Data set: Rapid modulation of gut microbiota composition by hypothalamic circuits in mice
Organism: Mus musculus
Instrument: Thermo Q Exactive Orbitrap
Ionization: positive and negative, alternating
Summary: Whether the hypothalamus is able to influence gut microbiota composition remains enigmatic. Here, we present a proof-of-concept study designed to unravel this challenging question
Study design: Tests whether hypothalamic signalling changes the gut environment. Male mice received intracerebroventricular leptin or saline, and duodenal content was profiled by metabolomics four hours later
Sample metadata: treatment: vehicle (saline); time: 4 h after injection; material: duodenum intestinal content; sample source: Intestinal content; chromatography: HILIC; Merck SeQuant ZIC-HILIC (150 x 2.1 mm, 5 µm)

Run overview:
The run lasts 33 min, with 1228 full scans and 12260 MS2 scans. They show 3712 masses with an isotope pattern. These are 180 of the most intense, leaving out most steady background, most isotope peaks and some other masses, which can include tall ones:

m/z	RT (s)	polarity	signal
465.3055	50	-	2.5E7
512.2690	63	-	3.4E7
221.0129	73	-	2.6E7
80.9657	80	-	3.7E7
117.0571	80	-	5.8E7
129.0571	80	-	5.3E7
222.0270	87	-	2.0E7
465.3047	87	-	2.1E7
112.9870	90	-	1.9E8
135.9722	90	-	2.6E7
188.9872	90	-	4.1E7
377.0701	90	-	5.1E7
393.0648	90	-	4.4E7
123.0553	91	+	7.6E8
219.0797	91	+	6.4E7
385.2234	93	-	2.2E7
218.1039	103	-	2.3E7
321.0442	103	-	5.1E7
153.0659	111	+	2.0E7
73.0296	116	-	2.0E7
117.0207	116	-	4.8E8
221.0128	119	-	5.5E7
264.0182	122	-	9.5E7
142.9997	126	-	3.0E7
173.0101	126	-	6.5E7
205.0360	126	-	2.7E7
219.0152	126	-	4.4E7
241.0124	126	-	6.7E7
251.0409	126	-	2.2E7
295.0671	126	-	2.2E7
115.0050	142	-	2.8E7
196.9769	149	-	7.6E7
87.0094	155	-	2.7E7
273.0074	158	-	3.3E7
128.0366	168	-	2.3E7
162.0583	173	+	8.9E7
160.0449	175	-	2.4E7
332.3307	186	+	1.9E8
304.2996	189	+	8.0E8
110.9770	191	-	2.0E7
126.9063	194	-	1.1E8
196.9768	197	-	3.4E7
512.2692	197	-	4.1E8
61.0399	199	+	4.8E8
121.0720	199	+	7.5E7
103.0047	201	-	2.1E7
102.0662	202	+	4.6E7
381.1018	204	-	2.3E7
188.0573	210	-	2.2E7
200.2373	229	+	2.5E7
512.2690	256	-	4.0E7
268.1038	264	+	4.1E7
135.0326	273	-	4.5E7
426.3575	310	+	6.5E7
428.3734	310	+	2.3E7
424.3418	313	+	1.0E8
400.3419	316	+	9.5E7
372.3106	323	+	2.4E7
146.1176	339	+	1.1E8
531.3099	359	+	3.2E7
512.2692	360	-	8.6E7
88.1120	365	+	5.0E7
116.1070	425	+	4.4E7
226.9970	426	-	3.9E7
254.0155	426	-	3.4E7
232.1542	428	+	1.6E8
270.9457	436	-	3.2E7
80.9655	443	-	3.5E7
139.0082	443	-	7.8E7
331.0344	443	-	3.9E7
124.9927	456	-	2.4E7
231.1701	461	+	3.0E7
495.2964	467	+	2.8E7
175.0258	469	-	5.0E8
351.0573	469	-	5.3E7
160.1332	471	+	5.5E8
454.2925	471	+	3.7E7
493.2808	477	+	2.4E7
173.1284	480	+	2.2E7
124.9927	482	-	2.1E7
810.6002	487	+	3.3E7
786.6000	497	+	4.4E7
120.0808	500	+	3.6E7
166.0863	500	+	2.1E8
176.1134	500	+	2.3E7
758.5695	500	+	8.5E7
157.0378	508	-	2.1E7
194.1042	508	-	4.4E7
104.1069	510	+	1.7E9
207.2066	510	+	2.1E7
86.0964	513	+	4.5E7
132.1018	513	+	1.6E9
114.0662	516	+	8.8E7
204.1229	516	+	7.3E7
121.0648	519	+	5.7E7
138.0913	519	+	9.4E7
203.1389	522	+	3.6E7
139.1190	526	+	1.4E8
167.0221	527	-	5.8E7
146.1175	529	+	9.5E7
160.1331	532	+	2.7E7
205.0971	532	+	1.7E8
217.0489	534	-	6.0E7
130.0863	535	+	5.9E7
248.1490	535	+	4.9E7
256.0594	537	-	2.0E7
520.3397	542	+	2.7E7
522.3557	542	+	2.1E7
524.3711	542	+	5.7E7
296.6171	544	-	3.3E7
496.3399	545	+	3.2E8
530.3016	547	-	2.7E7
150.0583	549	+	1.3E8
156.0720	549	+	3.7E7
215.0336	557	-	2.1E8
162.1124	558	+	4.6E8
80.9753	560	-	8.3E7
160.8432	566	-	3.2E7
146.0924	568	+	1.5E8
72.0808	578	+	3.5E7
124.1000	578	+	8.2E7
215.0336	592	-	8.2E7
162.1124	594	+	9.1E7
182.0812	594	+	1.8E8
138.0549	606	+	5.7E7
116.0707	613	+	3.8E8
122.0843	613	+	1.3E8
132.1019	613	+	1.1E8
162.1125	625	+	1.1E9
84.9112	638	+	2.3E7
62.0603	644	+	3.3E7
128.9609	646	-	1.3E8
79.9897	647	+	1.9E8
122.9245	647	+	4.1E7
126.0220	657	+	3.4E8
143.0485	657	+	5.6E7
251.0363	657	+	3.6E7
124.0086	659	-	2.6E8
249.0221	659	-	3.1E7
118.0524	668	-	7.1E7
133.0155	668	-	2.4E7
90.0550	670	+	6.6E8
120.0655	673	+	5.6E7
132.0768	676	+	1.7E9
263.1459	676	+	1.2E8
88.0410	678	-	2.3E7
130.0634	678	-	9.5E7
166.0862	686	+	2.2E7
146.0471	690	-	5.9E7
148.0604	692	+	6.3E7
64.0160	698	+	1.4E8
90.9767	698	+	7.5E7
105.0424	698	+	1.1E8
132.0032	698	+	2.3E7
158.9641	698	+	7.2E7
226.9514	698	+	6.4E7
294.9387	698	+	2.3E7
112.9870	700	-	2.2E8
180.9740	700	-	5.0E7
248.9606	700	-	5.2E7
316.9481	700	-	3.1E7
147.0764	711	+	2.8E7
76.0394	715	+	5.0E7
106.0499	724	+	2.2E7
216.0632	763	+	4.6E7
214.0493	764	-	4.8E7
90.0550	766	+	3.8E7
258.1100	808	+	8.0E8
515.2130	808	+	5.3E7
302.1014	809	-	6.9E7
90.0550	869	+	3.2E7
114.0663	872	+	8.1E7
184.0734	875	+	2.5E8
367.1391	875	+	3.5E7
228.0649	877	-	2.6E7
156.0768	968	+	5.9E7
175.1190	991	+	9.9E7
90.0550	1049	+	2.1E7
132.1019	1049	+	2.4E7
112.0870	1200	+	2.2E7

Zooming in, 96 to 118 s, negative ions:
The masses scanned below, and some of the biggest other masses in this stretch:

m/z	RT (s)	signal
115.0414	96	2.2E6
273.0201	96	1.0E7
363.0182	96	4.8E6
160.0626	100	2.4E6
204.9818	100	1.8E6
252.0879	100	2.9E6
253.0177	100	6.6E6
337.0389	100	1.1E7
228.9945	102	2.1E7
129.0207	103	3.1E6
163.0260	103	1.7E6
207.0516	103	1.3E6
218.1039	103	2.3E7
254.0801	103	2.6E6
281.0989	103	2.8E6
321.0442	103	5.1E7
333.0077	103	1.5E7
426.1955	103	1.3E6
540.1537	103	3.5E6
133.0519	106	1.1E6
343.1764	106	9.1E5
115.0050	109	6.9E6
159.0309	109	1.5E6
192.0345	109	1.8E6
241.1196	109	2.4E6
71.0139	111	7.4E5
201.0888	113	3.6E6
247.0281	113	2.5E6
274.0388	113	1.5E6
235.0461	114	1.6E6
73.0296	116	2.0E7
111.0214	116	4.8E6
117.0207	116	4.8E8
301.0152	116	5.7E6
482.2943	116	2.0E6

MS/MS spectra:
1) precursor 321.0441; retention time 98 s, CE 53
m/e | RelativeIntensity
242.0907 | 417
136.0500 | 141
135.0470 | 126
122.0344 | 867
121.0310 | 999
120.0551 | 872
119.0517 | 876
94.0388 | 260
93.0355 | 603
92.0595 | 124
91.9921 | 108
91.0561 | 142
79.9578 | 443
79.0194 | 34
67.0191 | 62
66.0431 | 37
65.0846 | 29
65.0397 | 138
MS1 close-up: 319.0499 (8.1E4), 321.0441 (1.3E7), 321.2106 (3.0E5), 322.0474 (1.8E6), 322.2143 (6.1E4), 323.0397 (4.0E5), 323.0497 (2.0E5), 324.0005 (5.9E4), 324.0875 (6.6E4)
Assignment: C15H13O6S-; most likely C15H14O6S as [M-H]-. No structure assigned.

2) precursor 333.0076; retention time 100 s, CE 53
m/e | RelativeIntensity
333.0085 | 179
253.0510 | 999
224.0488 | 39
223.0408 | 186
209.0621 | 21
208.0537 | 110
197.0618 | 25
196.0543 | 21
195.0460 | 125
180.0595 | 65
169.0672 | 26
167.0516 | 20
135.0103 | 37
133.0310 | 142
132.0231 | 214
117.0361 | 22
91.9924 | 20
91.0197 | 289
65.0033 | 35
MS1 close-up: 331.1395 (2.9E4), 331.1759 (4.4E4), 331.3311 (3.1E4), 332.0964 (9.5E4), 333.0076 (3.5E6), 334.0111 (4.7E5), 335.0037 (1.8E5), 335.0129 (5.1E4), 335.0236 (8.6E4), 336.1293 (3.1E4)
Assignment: C15H9O7S-; most likely C15H10O7S as [M-H]-. No structure assigned. Confidence 0.99. Class: Isoflavonoids.
Chance of each structure for C15H10O7S [M-H]-: [3-(4-hydroxyphenyl)-4-oxochromen-7-yl] hydrogen sulfate, O=c1c(-c2ccc(O)cc2)coc2cc(OS(=O)(=O)O)ccc12, p=0.06; Daidzein 4'-sulfate, O=c1c(-c2ccc(OS(=O)(=O)O)cc2)coc2cc(O)ccc12, p=0.06; other, p=0.88
Annotated peaks: 195.0460 C13H7O2-; 208.0537 C14H8O2-•; 253.0510 C15H9O4- loss of SO3; 333.0085 precursor

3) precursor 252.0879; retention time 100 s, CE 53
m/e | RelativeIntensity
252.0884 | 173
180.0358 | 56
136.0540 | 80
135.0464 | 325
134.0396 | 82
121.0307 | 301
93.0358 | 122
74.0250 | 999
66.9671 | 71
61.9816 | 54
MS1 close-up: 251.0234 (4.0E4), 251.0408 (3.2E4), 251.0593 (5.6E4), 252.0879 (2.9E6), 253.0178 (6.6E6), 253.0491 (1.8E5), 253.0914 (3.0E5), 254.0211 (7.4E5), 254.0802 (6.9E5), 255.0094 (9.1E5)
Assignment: C12H14NO5-; most likely C12H15NO5 as [M-H]-. No structure assigned. This scan alone may not settle the call. Confidence 0.82.
Annotated peaks: 74.0250 C2H4NO2-; 252.0884 precursor

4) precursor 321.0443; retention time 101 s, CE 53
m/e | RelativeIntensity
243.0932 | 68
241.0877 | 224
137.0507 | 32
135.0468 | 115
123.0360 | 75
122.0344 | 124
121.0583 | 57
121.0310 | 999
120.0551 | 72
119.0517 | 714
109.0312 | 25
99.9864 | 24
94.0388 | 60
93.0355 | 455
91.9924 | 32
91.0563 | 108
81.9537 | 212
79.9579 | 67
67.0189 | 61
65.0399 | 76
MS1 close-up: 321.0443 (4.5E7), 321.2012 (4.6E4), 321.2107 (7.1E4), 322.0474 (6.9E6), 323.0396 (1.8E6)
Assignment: Composition C15H13O6S-; not identified further.

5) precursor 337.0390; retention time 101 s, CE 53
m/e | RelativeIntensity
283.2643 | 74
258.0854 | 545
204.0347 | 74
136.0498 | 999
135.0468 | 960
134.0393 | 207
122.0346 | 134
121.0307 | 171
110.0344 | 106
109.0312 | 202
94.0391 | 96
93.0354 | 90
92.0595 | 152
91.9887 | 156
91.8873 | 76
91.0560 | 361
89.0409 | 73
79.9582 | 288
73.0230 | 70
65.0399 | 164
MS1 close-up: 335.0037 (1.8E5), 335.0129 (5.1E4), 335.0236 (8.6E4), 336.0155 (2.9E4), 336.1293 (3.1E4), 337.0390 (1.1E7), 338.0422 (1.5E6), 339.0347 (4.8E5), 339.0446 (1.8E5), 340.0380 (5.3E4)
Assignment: Composition C15H13O7S-; not identified further. This scan alone may not settle the call. Some main peaks are unassigned, so the spectrum may be mixed.

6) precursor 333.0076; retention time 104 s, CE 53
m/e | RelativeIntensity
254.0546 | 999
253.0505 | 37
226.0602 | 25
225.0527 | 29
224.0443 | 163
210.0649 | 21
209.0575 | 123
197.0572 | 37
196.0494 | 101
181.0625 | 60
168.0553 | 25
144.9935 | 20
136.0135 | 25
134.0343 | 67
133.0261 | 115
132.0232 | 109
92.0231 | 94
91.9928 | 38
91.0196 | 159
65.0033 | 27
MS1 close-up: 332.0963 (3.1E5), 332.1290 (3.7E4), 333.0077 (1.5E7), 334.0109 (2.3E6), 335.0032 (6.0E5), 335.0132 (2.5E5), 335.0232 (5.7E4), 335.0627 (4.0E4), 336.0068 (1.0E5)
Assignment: Composition C15H9O7S-; not identified further. This scan alone may not settle the call. Some main peaks are unassigned, so the spectrum may be mixed.

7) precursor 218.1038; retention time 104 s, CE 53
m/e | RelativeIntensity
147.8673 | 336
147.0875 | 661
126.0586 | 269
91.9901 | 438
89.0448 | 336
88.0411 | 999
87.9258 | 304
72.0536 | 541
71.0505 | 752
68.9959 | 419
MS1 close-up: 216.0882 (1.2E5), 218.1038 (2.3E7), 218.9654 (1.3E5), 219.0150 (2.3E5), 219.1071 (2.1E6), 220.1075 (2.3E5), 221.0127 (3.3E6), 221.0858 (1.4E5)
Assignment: C9H16NO5-; most likely C9H17NO5 as [M-H]-. No structure assigned. Some main peaks are unassigned, so the spectrum may be mixed.

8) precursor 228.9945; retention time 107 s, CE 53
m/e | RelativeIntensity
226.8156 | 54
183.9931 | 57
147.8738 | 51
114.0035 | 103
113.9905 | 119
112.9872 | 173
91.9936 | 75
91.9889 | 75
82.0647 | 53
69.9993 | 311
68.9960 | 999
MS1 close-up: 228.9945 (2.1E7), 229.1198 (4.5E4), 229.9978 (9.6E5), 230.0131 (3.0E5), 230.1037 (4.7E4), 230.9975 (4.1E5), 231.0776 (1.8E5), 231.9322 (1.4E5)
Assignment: Composition C4H3F6O4-; not identified further. Confidence 0.97. Class: Organooxygen compounds. This scan alone may not settle the call.
Annotated peaks: 68.9960 CF3-

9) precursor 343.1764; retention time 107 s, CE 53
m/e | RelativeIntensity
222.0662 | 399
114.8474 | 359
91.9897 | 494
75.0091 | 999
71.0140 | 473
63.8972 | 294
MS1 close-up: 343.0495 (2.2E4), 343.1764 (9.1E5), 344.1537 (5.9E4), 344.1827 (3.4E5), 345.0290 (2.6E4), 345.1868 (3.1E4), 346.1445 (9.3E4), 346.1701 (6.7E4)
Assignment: Tentative composition C17H27O7-. This scan alone may not settle the call. Confidence 0.72.
Annotated peaks: 71.0140 C3H3O2-; 75.0091 C2H3O3-

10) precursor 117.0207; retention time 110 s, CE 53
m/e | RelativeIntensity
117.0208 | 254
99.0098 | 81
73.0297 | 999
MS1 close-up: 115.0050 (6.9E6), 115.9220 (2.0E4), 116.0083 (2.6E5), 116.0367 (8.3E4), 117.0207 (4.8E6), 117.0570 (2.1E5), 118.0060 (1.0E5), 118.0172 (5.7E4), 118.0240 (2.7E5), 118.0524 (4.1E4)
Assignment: Reads as inorganic or metal-containing ion. This scan alone may not settle the call. Confidence 0.78.

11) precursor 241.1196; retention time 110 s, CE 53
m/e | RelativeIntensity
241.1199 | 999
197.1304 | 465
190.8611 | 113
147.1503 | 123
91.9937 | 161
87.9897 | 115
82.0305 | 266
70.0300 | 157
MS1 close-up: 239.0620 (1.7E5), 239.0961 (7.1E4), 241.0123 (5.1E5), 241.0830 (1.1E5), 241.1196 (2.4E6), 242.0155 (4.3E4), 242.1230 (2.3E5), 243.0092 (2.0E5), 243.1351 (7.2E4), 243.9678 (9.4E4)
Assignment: C11H17N2O4-; most likely C11H18N2O4 as [M-H]-. No structure assigned. Confidence 0.94.
Chance of each structure for C11H18N2O4 [M-H]-: Pyroglutamylleucine, CC(C)CC(NC(=O)C1CCC(=O)N1)C(=O)O, p=0.11; other, p=0.89
Annotated peaks: 70.0300 C3H4NO-; 82.0305 C4H4NO-; 197.1304 C10H17N2O2- loss of CO2; 241.1199 precursor

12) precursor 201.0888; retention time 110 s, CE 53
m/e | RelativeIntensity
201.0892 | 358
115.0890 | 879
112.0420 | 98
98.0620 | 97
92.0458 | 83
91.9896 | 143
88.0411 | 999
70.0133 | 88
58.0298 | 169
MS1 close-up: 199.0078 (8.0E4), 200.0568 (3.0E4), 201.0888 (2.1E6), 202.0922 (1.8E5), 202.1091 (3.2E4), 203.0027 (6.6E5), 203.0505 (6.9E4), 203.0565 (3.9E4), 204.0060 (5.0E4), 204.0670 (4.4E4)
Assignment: [M-H]- of C8H14N2O4; probably 2-[[(2S)-2-acetamidopropanoyl]amino]propanoic acid, CC(=O)NC(C)C(=O)NC(C)C(=O)O or a near isomer. Confidence 0.72. Class: Carboxylic acids and derivatives.
Annotated peaks: 58.0298 C2H4NO-; 88.0411 C3H6NO2-; 98.0620 C5H8NO-; 201.0892 precursor

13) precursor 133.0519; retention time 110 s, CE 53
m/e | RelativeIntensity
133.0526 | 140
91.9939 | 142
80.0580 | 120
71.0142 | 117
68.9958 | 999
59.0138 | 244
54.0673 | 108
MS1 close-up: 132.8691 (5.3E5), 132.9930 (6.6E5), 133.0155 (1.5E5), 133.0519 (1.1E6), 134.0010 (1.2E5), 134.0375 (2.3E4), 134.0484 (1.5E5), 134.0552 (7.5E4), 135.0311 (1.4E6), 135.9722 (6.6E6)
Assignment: By mass alone: 71.0142 C3H3O2-, 59.0138 C2H3O2-. The spectrum may be mixed.

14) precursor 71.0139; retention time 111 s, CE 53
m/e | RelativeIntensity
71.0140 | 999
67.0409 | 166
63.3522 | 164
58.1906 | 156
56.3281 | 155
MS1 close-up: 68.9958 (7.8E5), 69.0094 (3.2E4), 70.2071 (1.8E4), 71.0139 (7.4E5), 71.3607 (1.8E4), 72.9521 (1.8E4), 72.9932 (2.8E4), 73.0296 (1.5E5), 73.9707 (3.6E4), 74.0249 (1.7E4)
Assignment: Composition C3H3O2-; not identified further. This scan alone may not settle the call.

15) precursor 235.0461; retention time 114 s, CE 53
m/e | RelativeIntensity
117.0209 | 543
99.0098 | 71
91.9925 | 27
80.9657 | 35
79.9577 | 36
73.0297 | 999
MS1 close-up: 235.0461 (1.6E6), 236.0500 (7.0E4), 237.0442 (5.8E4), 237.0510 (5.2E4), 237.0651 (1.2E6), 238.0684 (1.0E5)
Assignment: Composition C8H11O8-; not identified further. Confidence 0.98.
Annotated peaks: 73.0297 C3H5O2-; 99.0098 C4H3O3-

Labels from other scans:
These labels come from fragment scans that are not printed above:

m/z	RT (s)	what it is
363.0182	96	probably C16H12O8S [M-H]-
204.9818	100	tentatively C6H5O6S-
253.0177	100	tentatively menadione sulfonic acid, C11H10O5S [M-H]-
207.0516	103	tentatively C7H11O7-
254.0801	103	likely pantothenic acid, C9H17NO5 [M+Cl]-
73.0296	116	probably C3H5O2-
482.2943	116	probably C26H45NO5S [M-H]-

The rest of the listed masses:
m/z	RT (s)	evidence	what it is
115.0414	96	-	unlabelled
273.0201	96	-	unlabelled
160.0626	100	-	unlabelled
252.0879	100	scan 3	probably C12H15NO5 [M-H]-
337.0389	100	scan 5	probably C15H13O7S- (the spectrum may be mixed)
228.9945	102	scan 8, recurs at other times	probably C4H3F6O4- (perhaps background, or a peak's tail)
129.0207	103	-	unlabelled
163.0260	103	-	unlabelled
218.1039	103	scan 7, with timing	probably [M-H]- of the molecule that gives 254.0801 (likely pantothenic acid)
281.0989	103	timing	probably [M+NO3]- of the molecule that gives 254.0801 (likely pantothenic acid)
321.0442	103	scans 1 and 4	probably C15H14O6S [M-H]-
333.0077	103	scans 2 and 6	probably C15H10O7S [M-H]-
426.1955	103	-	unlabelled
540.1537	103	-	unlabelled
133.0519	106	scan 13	unlabelled
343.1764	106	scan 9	tentatively C17H27O7-
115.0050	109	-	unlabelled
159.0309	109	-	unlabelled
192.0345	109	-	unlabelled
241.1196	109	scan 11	probably C11H18N2O4 [M-H]-
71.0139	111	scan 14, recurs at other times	probably C3H3O2- (perhaps background, or a peak's tail)
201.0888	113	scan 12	likely 2-[[(2S)-2-acetamidopropanoyl]amino]propanoic acid or an isomer, C8H14N2O4 [M-H]-
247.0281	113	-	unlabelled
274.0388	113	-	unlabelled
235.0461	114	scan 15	C8H11O8-
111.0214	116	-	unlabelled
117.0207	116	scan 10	probably an inorganic or metal-containing ion
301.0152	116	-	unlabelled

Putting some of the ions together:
- At 103 s, 3 masses probably come from one molecule, likely pantothenic acid (C9H17NO5): 254.0801 [M+Cl]-, 218.1039 [M-H]- and 281.0989 [M+NO3]-.